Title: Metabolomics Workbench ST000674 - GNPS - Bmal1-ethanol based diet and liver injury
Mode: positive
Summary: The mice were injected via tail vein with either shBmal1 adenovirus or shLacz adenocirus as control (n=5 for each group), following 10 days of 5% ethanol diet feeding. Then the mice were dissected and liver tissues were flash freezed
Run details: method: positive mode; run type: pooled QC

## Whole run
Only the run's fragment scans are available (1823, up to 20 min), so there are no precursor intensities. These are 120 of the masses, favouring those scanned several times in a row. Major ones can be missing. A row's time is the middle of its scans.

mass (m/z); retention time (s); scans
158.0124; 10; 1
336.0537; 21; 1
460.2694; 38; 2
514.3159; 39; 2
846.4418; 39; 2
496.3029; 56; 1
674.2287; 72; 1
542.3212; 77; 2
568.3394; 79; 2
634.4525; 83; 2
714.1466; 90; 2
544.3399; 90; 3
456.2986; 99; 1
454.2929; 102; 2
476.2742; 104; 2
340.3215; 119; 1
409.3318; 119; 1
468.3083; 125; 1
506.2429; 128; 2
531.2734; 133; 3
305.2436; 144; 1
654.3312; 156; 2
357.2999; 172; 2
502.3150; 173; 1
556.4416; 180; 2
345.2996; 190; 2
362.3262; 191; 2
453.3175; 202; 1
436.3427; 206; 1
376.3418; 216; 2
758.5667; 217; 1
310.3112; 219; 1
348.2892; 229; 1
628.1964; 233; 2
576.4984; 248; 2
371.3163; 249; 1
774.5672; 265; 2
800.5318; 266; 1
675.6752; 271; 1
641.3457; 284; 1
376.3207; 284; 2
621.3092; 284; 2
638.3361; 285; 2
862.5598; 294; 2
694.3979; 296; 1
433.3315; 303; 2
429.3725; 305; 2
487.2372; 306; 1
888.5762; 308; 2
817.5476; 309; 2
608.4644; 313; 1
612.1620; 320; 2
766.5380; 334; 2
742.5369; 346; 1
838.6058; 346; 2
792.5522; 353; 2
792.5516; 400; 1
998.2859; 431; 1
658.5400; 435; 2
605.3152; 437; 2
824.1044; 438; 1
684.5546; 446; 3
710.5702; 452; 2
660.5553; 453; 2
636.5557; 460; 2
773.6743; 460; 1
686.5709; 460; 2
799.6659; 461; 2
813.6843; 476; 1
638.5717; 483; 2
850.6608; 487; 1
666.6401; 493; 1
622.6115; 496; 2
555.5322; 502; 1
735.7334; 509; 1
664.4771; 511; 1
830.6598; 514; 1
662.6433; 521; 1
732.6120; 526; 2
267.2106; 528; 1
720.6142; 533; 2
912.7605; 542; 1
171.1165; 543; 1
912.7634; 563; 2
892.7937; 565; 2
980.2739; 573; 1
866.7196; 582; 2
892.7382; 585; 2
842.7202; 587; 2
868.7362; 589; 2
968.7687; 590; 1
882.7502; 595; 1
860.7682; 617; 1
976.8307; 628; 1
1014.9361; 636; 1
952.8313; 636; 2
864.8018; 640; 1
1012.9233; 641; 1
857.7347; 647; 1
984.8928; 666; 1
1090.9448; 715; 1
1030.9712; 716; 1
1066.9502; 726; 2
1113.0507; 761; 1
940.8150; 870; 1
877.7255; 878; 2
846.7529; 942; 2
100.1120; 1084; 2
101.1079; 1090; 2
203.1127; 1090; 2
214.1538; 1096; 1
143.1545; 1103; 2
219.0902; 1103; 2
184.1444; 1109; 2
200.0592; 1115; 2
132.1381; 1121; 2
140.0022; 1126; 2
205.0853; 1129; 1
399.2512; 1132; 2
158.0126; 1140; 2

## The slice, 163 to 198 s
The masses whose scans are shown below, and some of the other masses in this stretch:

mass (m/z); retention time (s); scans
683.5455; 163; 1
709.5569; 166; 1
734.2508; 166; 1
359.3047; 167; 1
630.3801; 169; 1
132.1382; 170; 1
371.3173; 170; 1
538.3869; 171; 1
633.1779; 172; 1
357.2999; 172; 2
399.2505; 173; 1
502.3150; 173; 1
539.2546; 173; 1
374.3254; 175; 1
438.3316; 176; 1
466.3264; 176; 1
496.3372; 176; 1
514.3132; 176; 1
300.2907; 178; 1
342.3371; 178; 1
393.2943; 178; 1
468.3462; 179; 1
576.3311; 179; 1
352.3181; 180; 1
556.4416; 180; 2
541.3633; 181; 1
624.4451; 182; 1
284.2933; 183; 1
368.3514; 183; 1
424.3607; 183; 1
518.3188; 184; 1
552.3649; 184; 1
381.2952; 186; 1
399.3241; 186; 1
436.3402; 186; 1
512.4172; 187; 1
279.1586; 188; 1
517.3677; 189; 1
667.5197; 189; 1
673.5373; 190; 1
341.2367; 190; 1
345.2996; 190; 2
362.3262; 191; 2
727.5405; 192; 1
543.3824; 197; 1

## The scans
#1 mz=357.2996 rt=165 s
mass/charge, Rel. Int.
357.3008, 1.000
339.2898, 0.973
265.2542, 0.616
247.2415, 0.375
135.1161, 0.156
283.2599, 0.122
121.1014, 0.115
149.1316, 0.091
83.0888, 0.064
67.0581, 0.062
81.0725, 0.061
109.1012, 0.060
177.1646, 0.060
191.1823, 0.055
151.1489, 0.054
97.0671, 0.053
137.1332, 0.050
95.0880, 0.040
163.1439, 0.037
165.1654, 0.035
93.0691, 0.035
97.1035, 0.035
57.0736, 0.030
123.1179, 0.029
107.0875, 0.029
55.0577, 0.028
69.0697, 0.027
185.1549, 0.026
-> Assigned ions: 339.2898 C21H39O3+, 265.2542 C18H33O+, 247.2415 C18H31+, 149.1316 C11H17+, 135.1161 C10H15+, 121.1014 C9H13+. [M+H]+ of MG 18:1, C21H40O4; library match, given at the level the spectrum supports. Double-bond position and branching are not determined.

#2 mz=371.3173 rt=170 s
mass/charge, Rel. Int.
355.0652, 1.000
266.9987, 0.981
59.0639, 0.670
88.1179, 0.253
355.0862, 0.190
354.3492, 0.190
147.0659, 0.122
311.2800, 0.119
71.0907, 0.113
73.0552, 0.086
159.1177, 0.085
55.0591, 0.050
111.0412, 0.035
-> Reads as siloxane background ion.

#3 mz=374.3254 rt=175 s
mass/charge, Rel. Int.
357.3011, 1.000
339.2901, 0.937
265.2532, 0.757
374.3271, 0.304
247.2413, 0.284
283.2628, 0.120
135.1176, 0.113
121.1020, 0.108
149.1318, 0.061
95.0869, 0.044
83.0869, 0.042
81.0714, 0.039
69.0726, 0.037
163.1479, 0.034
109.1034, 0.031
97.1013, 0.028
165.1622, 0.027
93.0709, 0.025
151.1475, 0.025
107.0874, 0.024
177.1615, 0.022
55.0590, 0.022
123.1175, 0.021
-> Elutes with scan 1, and the two masses fit one molecule, C21H40O4, as [M+H]+ there and [M+NH4]+ here. Fragments: 357.3011 C21H41O4+, 339.2901 C21H39O3+. Lipid MG 18:1 (C21H40O4, [M+NH4]+); chains and positions are not fixed.

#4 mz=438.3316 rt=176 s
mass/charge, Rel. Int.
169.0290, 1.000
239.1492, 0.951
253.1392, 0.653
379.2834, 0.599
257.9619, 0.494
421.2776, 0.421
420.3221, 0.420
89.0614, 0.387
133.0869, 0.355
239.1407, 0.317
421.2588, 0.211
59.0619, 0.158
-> Neutral losses: H2O to 420.3221. Fragments with one fitting formula: 133.0869 C6H13O3+. Often a marker: 133.0869 (polyethylene glycol unit); isomers are possible.

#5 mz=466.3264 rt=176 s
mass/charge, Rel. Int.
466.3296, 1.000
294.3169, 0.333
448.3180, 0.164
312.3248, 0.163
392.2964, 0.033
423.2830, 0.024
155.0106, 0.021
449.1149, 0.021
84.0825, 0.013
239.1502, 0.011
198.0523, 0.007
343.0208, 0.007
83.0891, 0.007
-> Assigned product ions: 448.3180 C23H47NO5P+, 312.3248 C20H42NO+, 294.3169 C20H40N+, 155.0106 C3H8O5P+. C23H49NO6P+; most likely C23H48NO6P as [M+H]+. No structure assigned.

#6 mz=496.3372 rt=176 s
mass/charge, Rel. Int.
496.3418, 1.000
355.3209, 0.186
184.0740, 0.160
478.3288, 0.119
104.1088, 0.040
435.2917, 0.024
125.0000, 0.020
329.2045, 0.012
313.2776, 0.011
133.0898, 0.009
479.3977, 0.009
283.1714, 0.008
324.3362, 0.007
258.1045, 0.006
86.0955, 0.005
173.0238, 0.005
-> Fragments: 355.3209 C22H43O3+, 184.0740 C5H15NO4P+. Ion formula C24H51NO7P+; adduct and structure open.

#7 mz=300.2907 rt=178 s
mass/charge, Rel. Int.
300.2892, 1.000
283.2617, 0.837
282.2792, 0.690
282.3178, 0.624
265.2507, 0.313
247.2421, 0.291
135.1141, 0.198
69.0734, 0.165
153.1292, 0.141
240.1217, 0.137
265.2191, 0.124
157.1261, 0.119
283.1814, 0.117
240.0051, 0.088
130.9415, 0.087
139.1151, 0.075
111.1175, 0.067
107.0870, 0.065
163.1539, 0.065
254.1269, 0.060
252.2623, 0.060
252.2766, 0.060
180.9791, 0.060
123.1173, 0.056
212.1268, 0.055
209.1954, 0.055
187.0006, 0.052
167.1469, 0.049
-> Neutral losses: H2O to 282.2792. Assigned product ions: 283.2617 C18H35O2+, 282.2792 C18H36NO+, 247.2421 C18H31+. Ion formula C18H38NO2+; adduct and structure open.

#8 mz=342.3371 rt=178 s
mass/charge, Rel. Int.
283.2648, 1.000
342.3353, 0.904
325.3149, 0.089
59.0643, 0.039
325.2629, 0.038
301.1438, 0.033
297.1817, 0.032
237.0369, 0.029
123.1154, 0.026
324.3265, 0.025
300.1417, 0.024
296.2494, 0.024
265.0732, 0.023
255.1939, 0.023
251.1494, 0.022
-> Neutral losses: C3H9N to 283.2648. Candidate ion formulas, none certain: C21H44NO2+ 0.77. If right, neutral C21H43NO2, [M+H]+.

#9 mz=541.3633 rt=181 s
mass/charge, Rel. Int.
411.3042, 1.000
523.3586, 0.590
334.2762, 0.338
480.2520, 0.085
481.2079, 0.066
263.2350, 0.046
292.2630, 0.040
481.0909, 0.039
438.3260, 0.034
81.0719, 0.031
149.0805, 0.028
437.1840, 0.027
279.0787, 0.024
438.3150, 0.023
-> Assigned product ions: 523.3586 C29H51N2O4S+, 411.3042 C23H43N2O2S+. C29H53N2O5S+; most likely C29H52N2O5S as [M+H]+. No structure assigned.
Candidates for C29H52N2O5S [M+H]+, with the chance of each: CCCCCC=CCC=CCCCCCCCC(=O)SCCNC(=O)CCNC(=O)C(O)C(C)(C)CO (in silico), p=0.20; not listed, p=0.80

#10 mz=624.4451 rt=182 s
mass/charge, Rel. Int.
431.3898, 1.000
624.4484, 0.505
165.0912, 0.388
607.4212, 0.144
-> Assigned product ions: 607.4212 C35H59O8+, 431.3898 C29H51O2+, 165.0912 C10H13O2+. C35H62NO8+; most likely C35H58O8 as [M+NH4]+. No structure assigned. Likely class: Prenol lipids.
Candidates for C35H58O8 [M+NH4]+, with the chance of each: Cc1c(C)c2c(c(C)c1OC1OC(C(=O)O)C(O)C(O)C1O)CCC(C)(CCCC(C)CCCC(C)CCCC(C)C)O2 (in silico), p=0.23; not listed, p=0.77

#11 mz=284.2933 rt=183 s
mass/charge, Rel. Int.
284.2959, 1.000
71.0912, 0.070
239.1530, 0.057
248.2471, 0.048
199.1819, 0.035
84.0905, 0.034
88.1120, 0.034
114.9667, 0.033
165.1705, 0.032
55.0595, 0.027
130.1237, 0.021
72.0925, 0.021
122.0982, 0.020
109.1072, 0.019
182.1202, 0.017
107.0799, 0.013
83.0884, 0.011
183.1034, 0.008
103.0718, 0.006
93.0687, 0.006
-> Ion formula probably C18H38NO+. This scan alone may not settle the call.

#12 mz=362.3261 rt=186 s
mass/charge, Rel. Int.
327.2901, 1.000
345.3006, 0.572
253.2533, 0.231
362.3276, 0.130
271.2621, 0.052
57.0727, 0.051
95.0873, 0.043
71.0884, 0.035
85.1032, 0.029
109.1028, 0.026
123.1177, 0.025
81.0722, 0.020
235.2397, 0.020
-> Neutral losses: NH3 to 345.3006, H2O + NH3 to 327.2901. Fragment formulas: 345.3006 C20H41O4+, 327.2901 C20H39O3+, 271.2621 C17H35O2+, 253.2533 C17H33O+. Likely the lipid MG 17:0 (C20H40O4, [M+NH4]+).

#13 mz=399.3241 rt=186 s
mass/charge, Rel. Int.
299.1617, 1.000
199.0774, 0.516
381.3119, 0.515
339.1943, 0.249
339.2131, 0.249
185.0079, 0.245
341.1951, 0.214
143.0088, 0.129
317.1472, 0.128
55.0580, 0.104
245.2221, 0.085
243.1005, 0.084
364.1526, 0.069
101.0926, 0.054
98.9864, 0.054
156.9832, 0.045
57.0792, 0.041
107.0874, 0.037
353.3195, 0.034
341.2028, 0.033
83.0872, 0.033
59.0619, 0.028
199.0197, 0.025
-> Ion formula probably C27H43O2+. This spectrum alone may not be enough to confirm it.

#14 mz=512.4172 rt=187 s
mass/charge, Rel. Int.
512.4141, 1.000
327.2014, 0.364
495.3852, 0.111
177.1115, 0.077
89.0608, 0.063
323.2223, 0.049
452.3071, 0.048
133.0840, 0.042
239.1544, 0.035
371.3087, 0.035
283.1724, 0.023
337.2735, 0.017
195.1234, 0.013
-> Ion formula probably C26H58NO8+. This scan alone may not settle the call.
Candidates for C26H54O8 [M+NH4]+, with the chance of each: Dodecylheptaglycol, CCCCCCCCCCCCOCCOCCOCCOCCOCCOCCOCCO, p=0.11; CCCCCCCCCCC(C)OCCOCCOCCOCCOCCOCCOCCO (in silico), p=0.03; not listed, p=0.86

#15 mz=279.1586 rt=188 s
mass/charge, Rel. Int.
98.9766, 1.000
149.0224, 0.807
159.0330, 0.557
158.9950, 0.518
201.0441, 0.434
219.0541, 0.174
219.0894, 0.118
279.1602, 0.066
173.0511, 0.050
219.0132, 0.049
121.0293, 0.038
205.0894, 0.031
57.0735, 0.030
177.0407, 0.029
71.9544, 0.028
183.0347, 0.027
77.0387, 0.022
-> Reads as calcium adduct ion (CaC10H27N2O4+).

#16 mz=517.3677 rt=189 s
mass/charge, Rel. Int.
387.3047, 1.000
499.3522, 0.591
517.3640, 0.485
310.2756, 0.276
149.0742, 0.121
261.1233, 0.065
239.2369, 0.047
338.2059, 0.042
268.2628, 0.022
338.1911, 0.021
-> C27H53N2O5S+; most likely C27H52N2O5S as [M+H]+. No structure assigned. Likely class: Fatty Acyls.
Candidates for C27H52N2O5S [M+H]+, with the chance of each: CCCCCCCCCCCCCCCC(=O)SCCNC(=O)CCNC(=O)C(O)C(C)(C)CO (in silico), p=0.17; not listed, p=0.83

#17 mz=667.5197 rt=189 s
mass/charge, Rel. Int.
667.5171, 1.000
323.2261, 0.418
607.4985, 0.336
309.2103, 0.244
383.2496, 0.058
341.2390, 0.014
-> Neutral losses: C2H4O2 to 607.4985. Candidate ion formulas, none certain: C45H67N2O2+ 0.09.

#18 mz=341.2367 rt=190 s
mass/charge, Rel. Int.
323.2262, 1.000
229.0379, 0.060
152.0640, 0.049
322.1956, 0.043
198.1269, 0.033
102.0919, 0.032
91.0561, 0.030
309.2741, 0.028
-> Reads as calcium adduct ion (CaC18H37O3+).

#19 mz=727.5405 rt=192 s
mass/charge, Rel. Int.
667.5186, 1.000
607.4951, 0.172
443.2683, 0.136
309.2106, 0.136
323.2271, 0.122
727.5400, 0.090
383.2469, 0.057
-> Neutral losses: C2H4O2 to 667.5186. Candidate ion formulas, none certain: C38H81O8P2+ 0.17.

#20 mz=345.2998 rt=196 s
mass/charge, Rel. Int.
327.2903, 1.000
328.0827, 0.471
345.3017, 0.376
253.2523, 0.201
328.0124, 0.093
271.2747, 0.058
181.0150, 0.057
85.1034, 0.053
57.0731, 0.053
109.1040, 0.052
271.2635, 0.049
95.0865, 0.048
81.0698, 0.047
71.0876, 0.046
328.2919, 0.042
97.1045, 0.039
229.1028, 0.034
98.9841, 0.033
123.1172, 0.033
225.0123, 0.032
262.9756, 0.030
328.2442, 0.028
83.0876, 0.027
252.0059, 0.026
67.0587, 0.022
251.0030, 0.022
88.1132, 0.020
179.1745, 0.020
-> Appears at about the same time as scan 12, and the two masses fit one molecule, C20H40O4, as [M+NH4]+ there and [M+H]+ here. The ion is then C20H41O4+.

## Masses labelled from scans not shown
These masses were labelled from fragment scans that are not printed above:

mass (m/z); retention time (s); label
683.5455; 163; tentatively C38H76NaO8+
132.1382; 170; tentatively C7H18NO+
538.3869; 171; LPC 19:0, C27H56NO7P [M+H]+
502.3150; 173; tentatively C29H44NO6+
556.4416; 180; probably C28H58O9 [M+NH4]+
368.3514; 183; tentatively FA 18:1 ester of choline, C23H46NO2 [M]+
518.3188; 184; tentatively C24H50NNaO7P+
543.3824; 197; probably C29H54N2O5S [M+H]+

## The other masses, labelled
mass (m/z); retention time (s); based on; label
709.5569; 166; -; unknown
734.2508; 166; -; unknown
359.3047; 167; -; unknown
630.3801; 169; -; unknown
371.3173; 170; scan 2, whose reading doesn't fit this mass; unknown
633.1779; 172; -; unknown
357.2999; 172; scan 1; putatively MG 18:1, C21H40O4 [M+H]+
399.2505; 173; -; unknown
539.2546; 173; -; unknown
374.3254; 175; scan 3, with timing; probably [M+NH4]+ of the molecule that gives 357.2999 (putatively MG 18:1)
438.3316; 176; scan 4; unknown
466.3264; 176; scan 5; probably C23H48NO6P [M+H]+
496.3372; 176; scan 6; C24H51NO7P+
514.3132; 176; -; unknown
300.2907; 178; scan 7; probably C18H38NO2+
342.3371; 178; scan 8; unknown
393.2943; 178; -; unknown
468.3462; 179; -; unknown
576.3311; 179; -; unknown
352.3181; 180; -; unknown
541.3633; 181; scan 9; probably C29H52N2O5S [M+H]+
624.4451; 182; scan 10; probably C35H58O8 [M+NH4]+
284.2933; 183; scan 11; tentatively C18H38NO+
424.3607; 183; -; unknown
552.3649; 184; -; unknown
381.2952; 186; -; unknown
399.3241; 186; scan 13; tentatively C27H43O2+
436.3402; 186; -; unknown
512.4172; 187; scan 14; tentatively C26H58NO8+
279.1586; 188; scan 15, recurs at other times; probably a calcium adduct ion (perhaps background, or a peak's tail)
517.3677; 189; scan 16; probably C27H52N2O5S [M+H]+
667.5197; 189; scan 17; unknown
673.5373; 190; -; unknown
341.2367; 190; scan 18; probably a calcium adduct ion
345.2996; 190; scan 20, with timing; probably [M+H]+ of the molecule that gives 362.3262 (likely MG 17:0)
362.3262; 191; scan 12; likely MG 17:0, C20H40O4 [M+NH4]+
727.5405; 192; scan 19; unknown

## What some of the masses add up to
- At 172 s, 2 masses probably come from one molecule, putatively MG 18:1 (C21H40O4): 357.2999 [M+H]+ and 374.3254 [M+NH4]+.
- At 191 s, 2 masses probably come from one molecule, likely MG 17:0 (C20H40O4): 362.3262 [M+NH4]+ and 345.2996 [M+H]+.